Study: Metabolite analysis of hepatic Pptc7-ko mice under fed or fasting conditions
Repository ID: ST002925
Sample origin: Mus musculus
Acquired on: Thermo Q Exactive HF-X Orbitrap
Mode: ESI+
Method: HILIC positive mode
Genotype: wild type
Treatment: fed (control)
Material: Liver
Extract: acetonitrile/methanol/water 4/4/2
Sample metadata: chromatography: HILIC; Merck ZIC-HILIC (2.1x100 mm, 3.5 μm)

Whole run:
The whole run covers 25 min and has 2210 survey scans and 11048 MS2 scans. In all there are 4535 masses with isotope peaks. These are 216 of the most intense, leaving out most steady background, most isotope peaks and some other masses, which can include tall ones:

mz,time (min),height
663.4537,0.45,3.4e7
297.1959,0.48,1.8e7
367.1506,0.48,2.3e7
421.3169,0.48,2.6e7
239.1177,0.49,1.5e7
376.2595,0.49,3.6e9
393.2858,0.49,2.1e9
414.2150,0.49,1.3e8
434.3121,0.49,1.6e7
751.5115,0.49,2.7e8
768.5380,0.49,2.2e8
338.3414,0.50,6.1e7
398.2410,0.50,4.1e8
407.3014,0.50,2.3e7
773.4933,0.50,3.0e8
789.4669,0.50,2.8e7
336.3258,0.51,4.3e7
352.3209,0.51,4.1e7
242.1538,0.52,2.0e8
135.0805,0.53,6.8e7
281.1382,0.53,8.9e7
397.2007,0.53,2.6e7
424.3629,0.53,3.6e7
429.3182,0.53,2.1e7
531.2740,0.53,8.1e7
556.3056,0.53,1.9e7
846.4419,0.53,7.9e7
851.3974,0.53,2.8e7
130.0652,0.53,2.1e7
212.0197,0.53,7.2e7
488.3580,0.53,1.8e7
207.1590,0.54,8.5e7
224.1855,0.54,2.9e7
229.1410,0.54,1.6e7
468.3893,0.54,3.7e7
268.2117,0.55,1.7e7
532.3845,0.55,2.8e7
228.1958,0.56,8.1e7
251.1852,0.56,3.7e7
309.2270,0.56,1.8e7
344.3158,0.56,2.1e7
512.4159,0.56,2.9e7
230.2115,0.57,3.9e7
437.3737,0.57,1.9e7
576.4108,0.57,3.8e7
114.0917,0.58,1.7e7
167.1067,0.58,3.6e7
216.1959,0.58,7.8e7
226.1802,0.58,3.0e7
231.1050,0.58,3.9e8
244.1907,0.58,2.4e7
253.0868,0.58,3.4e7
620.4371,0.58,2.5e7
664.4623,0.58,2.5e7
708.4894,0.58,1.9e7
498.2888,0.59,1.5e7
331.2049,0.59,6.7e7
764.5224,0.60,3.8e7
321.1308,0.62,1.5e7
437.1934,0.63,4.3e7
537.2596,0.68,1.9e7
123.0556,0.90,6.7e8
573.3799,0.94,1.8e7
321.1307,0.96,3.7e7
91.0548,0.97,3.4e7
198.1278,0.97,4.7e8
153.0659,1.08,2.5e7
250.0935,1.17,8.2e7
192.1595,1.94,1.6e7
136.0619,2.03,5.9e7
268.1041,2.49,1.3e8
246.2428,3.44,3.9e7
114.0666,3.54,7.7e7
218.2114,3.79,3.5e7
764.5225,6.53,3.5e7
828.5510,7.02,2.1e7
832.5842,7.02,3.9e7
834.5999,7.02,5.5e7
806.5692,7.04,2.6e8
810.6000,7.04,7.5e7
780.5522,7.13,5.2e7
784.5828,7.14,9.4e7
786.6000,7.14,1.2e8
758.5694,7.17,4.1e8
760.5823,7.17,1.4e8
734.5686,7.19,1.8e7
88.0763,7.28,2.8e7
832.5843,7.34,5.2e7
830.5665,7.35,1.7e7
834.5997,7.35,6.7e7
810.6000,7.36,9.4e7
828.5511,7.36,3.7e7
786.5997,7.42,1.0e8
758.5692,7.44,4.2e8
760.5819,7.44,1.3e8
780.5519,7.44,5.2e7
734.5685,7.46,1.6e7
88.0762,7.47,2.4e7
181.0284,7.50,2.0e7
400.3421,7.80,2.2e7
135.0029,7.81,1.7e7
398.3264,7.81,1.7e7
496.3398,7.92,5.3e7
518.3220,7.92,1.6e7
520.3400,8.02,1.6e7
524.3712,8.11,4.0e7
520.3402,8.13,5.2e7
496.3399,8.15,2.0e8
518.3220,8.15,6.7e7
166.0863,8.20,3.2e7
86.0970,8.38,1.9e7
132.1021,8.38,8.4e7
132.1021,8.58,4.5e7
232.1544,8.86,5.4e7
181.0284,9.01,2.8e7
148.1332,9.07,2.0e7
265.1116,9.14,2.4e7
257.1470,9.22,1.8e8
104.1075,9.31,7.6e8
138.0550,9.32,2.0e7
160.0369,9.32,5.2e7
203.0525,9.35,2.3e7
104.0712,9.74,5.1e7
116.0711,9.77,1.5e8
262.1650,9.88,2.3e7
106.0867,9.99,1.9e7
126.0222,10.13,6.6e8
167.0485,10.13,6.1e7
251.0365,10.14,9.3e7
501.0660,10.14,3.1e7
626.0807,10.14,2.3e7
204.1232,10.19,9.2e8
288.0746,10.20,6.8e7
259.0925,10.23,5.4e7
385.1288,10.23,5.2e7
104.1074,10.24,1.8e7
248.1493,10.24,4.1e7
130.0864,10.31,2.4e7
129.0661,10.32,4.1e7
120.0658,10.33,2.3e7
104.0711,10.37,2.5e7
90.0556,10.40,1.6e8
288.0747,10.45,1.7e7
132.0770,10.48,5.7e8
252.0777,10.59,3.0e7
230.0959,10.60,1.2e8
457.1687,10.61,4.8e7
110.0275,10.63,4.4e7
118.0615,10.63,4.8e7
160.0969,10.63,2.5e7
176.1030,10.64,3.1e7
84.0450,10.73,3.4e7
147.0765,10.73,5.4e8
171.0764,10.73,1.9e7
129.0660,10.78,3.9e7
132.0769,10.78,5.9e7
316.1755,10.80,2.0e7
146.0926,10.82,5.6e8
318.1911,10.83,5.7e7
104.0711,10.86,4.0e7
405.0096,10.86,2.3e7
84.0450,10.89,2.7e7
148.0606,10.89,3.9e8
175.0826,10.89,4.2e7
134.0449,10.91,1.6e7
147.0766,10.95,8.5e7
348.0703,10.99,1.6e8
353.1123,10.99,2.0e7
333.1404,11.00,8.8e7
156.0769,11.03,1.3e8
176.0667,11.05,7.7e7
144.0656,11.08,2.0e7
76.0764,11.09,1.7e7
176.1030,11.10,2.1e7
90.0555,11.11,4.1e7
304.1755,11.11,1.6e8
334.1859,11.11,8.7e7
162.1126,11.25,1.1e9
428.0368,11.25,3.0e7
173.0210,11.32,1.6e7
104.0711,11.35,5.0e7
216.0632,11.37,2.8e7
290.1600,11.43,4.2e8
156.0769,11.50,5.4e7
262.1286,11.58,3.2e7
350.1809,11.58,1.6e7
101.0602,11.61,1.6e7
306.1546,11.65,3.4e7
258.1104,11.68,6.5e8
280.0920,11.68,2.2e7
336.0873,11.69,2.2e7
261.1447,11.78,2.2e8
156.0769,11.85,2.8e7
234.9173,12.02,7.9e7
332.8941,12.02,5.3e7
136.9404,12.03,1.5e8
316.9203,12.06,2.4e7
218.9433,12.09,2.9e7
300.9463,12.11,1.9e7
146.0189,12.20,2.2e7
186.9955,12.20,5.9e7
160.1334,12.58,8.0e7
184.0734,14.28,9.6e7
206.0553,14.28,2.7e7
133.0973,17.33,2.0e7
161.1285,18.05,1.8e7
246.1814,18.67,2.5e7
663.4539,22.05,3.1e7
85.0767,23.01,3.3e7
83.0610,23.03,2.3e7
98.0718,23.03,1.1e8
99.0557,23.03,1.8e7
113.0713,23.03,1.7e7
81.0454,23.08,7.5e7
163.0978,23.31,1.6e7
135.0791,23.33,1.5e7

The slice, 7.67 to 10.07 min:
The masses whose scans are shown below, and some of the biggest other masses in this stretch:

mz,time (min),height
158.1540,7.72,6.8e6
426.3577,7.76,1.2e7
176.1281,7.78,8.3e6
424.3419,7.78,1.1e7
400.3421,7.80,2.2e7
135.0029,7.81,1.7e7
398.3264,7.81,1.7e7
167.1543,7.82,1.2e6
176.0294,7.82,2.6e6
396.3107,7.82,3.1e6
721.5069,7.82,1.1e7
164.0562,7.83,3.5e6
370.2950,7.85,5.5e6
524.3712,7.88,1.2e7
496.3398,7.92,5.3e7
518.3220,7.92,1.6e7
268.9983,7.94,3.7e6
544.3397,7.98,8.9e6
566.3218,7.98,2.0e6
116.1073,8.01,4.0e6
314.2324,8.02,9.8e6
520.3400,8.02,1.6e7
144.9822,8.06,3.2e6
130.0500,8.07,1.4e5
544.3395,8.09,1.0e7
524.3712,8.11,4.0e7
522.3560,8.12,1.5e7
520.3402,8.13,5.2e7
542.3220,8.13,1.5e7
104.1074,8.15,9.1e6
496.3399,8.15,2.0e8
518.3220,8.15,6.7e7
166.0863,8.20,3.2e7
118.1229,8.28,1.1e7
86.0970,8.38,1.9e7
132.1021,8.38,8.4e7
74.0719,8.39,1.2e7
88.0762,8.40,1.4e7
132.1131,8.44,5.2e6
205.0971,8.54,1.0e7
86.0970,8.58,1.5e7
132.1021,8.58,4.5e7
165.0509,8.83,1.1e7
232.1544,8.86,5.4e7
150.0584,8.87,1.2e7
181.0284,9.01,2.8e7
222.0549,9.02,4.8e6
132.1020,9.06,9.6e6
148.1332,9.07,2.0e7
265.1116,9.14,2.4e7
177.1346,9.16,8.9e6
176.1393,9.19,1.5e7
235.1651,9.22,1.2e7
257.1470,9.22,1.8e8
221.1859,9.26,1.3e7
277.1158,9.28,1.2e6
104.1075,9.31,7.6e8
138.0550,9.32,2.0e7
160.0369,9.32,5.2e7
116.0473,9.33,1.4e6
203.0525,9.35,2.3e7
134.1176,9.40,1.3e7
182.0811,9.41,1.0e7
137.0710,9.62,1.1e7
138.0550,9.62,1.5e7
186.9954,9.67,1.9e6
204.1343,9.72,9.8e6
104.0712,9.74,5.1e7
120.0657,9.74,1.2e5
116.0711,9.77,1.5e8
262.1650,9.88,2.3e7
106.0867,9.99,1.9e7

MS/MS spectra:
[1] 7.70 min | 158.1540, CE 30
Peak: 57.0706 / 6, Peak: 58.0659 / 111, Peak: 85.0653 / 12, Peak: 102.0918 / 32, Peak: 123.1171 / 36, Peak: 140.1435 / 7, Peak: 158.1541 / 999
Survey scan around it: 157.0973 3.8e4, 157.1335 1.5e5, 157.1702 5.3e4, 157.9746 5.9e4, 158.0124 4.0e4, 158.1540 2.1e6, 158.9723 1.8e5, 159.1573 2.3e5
Likely 2,2,6,6-Tetramethyl-4-piperidinol, CC1(C)CC(O)CC(C)(C)N1 (C9H19NO, [M+H]+). (p = 0.77).
Annotated peaks:
57.0706 C4H9+
58.0659 C3H8N+
85.0653 C5H9O+
102.0918 C5H12NO+
123.1171 C9H15+
140.1435 C9H18N+
158.1541 C9H20NO+ precursor
Structure candidates for C9H19NO [M+H]+, most likely first:
2,2,6,6-Tetramethyl-4-piperidinol, CC1(C)CC(O)CC(C)(C)N1 (0.77)
not listed (0.23)

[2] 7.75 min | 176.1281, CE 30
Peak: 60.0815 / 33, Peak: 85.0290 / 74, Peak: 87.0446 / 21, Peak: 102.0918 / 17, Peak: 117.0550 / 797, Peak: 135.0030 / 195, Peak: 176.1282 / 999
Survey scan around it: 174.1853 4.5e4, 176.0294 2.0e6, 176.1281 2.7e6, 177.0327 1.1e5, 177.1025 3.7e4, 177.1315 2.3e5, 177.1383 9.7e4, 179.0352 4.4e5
Ion C8H18NO3+, likely [M]+ of C8H18NO3; structure open. (p = 0.82).
Annotated peaks:
60.0815 C3H10N+
85.0290 C4H5O2+
117.0550 C5H9O3+
176.1282 C8H18NO3+ precursor
Structure candidates for C8H18NO3 [M]+, most likely first:
[(2R)-2-hydroxy-4-methoxy-4-oxobutyl]-trimethylazanium, COC(=O)CC(O)C[N+](C)(C)C (0.49)
not listed (0.51)

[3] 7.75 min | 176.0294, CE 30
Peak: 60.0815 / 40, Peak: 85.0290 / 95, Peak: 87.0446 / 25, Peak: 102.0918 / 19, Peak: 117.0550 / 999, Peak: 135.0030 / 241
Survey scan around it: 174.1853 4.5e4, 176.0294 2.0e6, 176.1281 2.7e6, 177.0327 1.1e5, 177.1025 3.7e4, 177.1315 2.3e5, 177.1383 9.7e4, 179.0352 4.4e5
Not annotated. The spectrum may be mixed.

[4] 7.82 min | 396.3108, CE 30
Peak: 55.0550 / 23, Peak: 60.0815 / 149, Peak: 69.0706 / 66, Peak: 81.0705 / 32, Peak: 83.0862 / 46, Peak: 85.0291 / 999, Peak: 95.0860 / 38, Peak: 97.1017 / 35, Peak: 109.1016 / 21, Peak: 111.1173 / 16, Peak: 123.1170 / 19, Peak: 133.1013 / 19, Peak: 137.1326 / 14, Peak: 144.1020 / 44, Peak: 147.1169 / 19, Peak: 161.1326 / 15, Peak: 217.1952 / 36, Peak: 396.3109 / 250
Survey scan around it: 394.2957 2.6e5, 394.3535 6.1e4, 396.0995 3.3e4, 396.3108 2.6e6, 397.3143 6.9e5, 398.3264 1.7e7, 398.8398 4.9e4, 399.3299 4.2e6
Ion formula C23H42NO4+; adduct and structure open. (p = 1.00).
Annotated peaks:
60.0815 C3H10N+
69.0706 C5H9+
83.0862 C6H11+
85.0291 C4H5O2+
144.1020 C7H14NO2+
396.3109 C23H42NO4+ precursor

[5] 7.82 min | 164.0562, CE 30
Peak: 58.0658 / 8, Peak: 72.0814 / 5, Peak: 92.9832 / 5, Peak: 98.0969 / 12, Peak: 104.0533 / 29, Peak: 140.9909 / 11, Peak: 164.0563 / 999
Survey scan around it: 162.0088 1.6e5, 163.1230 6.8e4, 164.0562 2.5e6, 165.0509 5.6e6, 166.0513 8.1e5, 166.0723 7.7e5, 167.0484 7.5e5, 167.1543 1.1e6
Low-mass fragments fit 58.0658 C3H8N+.

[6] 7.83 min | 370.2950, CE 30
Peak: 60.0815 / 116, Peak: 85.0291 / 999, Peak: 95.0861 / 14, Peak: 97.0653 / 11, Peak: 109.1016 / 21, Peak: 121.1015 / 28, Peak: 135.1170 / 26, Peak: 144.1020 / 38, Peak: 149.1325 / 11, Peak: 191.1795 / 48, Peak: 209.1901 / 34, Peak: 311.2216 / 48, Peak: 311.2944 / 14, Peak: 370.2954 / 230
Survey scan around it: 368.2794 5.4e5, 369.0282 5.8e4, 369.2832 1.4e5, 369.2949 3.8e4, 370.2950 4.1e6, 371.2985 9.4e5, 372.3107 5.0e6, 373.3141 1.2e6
Ion C21H40NO4+, likely [M]+ of C21H40NO4; structure open. (p = 0.89). Class: Fatty Acyls.
Annotated peaks:
60.0815 C3H10N+
85.0291 C4H5O2+
191.1795 C14H23+
311.2216 C18H31O4+
370.2954 C21H40NO4+ precursor

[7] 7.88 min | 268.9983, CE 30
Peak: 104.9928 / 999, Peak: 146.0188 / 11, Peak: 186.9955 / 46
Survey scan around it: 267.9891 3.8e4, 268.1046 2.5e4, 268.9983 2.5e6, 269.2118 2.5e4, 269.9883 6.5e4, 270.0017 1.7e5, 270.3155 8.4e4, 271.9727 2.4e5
Likely salt cluster ion: C6H9O6Na4+. A better scan would help confirm this. (p = 0.95)

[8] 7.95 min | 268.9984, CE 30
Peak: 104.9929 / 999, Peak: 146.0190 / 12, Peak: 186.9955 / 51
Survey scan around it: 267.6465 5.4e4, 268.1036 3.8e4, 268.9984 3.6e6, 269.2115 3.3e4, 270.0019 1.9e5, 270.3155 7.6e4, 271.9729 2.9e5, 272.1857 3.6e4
Likely salt cluster ion: C6H9O6Na4+. A better scan would help confirm this. (p = 0.95)

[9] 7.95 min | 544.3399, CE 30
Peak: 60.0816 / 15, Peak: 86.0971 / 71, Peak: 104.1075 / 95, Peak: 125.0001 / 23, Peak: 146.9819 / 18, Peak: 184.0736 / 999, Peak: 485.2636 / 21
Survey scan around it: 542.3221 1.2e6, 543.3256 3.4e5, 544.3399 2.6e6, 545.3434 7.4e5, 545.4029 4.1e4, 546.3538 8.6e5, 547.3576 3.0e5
LPC 20:4, C28H50NO7P, [M+H]+; lysophosphatidylcholine by its class-specific fragments.
Annotated peaks:
86.0971 C5H12N+
104.1075 C5H14NO+
184.0736 C5H15NO4P+

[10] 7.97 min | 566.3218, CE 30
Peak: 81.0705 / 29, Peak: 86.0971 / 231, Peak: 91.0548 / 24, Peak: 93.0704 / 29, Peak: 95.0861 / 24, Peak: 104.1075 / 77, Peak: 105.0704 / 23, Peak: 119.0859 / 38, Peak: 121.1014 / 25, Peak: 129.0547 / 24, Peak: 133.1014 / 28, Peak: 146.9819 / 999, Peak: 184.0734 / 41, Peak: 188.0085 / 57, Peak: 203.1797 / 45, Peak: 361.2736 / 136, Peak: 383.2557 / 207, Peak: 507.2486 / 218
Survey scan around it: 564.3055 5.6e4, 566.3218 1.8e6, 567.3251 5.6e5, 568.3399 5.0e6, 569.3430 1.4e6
Comes out with scan 9, and the two masses fit one molecule, C28H50NO7P, as [M+H]+ there and [M+Na]+ here. So this ion is probably C28H50NNaO7P+.
Annotated peaks:
86.0971 C5H12N+
104.1075 C5H14NO+
146.9819 C2H5NaO4P+
188.0085 C4H8NNaO4P+
203.1797 C15H23+
361.2736 C23H37O3+
507.2486 C25H41NaO7P+

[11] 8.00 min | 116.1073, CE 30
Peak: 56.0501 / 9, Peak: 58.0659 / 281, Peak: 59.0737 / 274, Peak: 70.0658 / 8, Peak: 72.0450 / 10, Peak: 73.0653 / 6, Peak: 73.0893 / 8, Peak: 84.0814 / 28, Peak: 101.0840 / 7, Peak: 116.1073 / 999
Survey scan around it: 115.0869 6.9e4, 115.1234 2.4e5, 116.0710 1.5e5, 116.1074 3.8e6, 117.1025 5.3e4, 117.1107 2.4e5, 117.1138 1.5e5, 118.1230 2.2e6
Likely Acetonyltrimethylammonium, CC(=O)C[N+](C)(C)C (C6H14NO, [M]+). (p = 0.78).
Annotated peaks:
58.0659 C3H8N+ dimethyliminium
84.0814 C5H10N+
116.1073 C6H14NO+ precursor
Structure candidates for C6H14NO [M]+, most likely first:
Acetonyltrimethylammonium, CC(=O)C[N+](C)(C)C (0.78)
not listed (0.22)

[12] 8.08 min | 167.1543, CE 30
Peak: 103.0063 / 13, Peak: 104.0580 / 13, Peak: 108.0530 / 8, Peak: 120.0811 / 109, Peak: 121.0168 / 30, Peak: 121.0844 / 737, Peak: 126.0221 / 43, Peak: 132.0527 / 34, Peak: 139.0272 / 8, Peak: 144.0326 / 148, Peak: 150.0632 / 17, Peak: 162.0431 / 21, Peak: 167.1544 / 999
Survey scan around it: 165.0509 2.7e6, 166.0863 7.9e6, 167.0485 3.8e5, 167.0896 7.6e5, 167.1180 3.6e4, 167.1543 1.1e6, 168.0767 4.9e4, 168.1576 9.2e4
Ion formula probably C10H19N2+. The spectrum may be mixed.

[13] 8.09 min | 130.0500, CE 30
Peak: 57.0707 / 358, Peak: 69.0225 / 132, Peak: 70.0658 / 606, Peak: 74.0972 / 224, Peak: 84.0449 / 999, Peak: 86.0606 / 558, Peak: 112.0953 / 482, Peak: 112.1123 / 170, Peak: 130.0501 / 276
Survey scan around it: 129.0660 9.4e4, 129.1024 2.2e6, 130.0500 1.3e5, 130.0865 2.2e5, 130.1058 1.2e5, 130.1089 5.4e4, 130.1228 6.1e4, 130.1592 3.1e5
Ion C5H8NO3+, likely [M+H]+ of C5H7NO3; structure open. (p = 0.70) The spectrum may be mixed.
Annotated peaks:
84.0449 C4H6NO+
86.0606 C4H8NO+
130.0501 C5H8NO3+ precursor
Structure candidates for C5H7NO3 [M+H]+, most likely first:
Pyroglutamic acid, O=C1CCC(C(=O)O)N1 (0.21)
1-Pyrroline-4-hydroxy-2-carboxylate, O=C(O)C1=NCC(O)C1 (0.04)
4-Oxoproline, O=C1CNC(C(=O)O)C1 (0.04)
not listed (0.71)

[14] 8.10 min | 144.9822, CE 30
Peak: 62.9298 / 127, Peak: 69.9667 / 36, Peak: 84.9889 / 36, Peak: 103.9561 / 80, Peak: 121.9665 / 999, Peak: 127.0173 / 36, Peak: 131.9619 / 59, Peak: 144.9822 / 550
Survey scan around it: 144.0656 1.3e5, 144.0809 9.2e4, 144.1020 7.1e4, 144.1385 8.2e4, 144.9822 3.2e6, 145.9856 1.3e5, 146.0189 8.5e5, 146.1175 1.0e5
Reads as inorganic or metal-containing ion. (p = 0.80)

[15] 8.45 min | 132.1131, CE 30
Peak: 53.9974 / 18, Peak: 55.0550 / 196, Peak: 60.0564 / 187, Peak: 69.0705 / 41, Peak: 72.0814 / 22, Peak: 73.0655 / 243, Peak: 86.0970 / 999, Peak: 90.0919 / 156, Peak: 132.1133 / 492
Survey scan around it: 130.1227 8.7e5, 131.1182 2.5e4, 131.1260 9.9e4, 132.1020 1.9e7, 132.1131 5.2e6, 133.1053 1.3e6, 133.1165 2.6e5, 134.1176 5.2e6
Ion C5H14N3O+, likely [M+H]+ of C5H13N3O; structure open. The spectrum may be mixed.

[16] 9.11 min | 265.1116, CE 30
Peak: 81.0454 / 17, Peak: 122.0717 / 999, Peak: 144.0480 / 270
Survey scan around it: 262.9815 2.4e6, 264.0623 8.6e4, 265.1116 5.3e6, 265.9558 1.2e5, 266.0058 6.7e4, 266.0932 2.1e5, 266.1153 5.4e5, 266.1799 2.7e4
Ion formula C12H17N4OS+; adduct and structure open. (p = 1.00). Class: Diazines.
Annotated peaks:
122.0717 C6H8N3+
144.0480 C6H10NOS+

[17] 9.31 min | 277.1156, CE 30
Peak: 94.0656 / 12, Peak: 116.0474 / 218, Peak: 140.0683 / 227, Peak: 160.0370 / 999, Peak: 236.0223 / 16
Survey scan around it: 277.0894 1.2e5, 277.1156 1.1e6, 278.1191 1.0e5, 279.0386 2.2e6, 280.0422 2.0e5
Ranked ion formulas (unconfirmed): C12H18N2NaO4+ 0.10.

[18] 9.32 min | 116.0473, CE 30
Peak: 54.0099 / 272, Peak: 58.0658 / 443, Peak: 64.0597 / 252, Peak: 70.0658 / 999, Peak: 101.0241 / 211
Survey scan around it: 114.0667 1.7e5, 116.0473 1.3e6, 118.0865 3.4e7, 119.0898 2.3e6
Ion formula C6H7NNa+; adduct and structure open. Possibly formed in the source.

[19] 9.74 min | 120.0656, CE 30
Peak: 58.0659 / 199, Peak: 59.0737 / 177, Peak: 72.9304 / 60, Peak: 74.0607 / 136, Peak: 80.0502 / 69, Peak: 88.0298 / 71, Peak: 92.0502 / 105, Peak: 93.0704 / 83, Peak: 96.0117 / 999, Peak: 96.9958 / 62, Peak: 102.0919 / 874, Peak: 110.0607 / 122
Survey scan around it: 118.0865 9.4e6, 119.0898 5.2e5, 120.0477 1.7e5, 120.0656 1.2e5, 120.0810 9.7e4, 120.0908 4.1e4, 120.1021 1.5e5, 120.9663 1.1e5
Low-mass fragments fit 74.0607 C3H8NO+. The spectrum may be mixed.

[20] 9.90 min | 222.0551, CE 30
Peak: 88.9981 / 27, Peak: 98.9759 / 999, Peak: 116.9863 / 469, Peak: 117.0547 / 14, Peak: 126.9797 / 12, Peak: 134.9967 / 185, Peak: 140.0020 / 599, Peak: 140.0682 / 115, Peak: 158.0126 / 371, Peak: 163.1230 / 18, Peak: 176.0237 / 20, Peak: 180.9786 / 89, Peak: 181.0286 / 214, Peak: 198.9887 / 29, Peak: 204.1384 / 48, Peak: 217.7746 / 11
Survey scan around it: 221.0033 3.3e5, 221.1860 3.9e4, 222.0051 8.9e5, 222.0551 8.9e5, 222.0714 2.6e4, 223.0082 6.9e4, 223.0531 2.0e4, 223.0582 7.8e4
Likely calcium adduct ion: CaC8H12N3O2+. (p = 0.70) The spectrum may be mixed.

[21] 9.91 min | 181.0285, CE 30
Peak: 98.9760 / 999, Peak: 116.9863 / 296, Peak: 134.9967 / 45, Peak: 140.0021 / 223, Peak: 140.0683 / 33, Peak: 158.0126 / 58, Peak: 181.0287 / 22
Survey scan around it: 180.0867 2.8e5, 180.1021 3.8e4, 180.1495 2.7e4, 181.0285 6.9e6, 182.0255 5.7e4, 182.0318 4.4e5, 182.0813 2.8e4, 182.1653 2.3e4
Likely calcium adduct ion: CaC6H9N2O2+. (p = 0.89)

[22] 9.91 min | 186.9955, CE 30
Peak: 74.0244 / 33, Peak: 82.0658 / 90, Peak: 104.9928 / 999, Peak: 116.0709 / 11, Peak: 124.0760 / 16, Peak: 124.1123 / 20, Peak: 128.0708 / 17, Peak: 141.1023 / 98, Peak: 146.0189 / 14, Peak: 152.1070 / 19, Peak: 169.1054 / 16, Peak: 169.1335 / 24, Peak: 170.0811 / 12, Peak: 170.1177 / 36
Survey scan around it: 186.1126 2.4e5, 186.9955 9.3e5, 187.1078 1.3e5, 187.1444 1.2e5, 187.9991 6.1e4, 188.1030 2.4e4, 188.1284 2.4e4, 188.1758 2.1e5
No confident match or formula.

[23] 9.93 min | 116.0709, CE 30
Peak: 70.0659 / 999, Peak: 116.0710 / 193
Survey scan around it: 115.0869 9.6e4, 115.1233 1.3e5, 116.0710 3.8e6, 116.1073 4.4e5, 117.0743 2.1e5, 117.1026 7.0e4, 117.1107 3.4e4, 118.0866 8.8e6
Best structure, with high confidence: Proline, O=C(O)C1CCCN1 (C5H9NO2, [M+H]+). (p = 0.90). Class: Carboxylic acids and derivatives. A better scan would help confirm this.
Annotated peaks:
70.0659 C4H8N+ pyrrolinium (proline/pyrrolidine immonium)
116.0710 C5H10NO2+ precursor
Structure candidates for C5H9NO2 [M+H]+, most likely first:
Proline, O=C(O)C1CCCN1 (0.90)
not listed (0.10)

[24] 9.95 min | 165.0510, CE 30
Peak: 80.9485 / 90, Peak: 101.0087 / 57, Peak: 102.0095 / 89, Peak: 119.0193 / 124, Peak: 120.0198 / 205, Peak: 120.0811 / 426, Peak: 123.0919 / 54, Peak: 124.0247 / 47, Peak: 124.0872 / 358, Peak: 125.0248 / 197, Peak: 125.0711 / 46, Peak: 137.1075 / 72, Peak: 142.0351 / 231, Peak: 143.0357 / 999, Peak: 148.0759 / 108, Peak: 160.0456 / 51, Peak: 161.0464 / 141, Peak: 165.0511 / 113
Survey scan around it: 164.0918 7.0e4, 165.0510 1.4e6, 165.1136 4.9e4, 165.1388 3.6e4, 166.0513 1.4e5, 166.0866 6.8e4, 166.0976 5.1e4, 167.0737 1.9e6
Likely magnesium adduct ion: MgC6H9N2O2+. A better scan would help confirm this. (p = 0.92)

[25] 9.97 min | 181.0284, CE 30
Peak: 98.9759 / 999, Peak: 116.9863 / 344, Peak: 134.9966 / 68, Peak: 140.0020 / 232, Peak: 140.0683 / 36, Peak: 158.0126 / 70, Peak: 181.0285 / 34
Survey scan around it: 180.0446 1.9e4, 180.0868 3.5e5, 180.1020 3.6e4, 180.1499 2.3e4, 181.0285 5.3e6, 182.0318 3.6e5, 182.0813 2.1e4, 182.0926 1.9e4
Likely calcium adduct ion: CaC6H9N2O2+. (p = 0.89)

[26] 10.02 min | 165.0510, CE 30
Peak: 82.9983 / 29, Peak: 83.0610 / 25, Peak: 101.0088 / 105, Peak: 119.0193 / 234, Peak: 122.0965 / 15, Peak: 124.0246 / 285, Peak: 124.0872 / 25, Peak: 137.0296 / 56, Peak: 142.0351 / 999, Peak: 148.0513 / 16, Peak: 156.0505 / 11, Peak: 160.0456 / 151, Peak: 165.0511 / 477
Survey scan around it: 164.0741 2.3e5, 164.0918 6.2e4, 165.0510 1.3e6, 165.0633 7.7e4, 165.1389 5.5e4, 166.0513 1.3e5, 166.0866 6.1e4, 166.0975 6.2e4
Likely magnesium adduct ion: MgC6H9N2O2+. (p = 0.94)

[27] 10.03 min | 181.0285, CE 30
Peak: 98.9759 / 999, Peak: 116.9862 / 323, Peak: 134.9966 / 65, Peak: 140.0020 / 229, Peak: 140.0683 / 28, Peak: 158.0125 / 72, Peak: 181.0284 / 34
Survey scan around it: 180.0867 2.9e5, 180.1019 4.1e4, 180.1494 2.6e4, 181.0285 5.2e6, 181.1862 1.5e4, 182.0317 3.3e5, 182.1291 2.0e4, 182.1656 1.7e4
Likely calcium adduct ion: CaC6H9N2O2+. (p = 0.89)

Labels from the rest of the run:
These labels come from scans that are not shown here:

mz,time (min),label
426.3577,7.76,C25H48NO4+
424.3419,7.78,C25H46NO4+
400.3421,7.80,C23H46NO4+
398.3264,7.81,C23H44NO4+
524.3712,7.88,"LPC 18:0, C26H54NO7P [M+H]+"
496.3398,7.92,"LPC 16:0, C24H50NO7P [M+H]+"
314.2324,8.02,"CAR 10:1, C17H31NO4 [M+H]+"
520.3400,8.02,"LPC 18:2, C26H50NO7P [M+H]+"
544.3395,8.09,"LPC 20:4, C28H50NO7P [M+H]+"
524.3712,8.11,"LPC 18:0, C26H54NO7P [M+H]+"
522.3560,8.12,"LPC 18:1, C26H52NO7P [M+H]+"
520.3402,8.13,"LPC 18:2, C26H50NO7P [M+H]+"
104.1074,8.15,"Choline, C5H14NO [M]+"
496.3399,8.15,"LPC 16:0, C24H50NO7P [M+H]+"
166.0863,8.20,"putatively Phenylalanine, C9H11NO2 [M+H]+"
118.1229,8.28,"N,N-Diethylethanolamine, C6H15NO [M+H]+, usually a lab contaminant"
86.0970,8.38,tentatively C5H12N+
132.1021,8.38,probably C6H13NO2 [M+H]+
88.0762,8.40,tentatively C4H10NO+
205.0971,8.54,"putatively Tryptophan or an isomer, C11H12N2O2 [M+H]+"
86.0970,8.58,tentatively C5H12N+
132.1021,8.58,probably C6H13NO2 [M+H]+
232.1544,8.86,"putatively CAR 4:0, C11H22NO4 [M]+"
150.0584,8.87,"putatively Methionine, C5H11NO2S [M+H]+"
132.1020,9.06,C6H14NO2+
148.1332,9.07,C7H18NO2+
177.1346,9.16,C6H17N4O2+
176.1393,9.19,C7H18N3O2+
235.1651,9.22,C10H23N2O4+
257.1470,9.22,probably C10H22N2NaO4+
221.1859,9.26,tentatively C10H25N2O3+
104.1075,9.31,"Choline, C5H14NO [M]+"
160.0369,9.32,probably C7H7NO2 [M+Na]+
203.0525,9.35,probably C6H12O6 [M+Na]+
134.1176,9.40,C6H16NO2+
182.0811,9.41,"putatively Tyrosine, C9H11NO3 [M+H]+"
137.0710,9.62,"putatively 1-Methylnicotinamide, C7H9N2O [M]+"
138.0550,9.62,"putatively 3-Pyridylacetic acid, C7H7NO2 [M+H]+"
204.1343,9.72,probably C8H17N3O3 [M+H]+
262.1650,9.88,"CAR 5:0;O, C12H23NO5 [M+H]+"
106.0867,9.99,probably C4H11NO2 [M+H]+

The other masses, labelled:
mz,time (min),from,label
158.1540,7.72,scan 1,"likely 2,2,6,6-Tetramethyl-4-piperidinol, C9H19NO [M+H]+, usually a lab contaminant"
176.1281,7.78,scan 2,probably C8H18NO3 [M]+
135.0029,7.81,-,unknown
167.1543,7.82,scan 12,tentatively C10H19N2+ (the spectrum may be mixed)
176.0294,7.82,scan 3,unknown
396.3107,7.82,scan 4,C23H42NO4+
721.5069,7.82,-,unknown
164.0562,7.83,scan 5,unknown
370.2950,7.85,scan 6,probably C21H40NO4 [M]+
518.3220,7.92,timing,probably [M+Na]+ of the molecule that gives 496.3398 (LPC 16:0)
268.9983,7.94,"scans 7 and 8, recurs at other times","probably a salt cluster ion (perhaps background, or a peak's tail)"
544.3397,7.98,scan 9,"LPC 20:4, C28H50NO7P [M+H]+"
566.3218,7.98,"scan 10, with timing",probably [M+Na]+ of the molecule that gives 544.3397 (LPC 20:4)
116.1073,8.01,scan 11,"likely Acetonyltrimethylammonium, C6H14NO [M]+"
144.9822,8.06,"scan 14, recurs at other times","probably an inorganic or metal-containing ion (perhaps background, or a peak's tail)"
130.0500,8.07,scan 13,probably C5H7NO3 [M+H]+ (the spectrum may be mixed)
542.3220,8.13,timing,probably [M+Na]+ of the molecule that gives 520.3402 (LPC 18:2)
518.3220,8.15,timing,probably [M+Na]+ of the molecule that gives 496.3399 (LPC 16:0)
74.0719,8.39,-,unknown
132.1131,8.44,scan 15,probably C5H13N3O [M+H]+ (the spectrum may be mixed)
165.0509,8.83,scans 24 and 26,probably a magnesium adduct ion
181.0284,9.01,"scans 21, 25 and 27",probably a calcium adduct ion
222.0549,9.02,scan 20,probably a calcium adduct ion
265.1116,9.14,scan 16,C12H17N4OS+
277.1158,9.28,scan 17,unknown
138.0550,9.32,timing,probably [M+H]+ of the molecule that gives 160.0369 (C7H7NO2)
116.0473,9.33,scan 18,probably C6H7NNa+
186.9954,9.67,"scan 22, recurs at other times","unknown (perhaps background, or a peak's tail)"
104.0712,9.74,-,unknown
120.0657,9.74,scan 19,unknown
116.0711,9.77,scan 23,"likely Proline, C5H9NO2 [M+H]+"

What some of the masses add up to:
- At 7.92 min, 2 masses probably come from one molecule, LPC 16:0 (C24H50NO7P): 496.3398 [M+H]+ and 518.3220 [M+Na]+.
- At 7.98 min, 2 masses probably come from one molecule, LPC 20:4 (C28H50NO7P): 544.3397 [M+H]+ and 566.3218 [M+Na]+.
- At 8.13 min, 2 masses probably come from one molecule, LPC 18:2 (C26H50NO7P): 520.3402 [M+H]+ and 542.3220 [M+Na]+.
- At 8.15 min, 2 masses probably come from one molecule, LPC 16:0 (C24H50NO7P): 496.3399 [M+H]+ and 518.3220 [M+Na]+.
- At 9.32 min, 2 masses probably come from one molecule, C7H7NO2: 160.0369 [M+Na]+ and 138.0550 [M+H]+.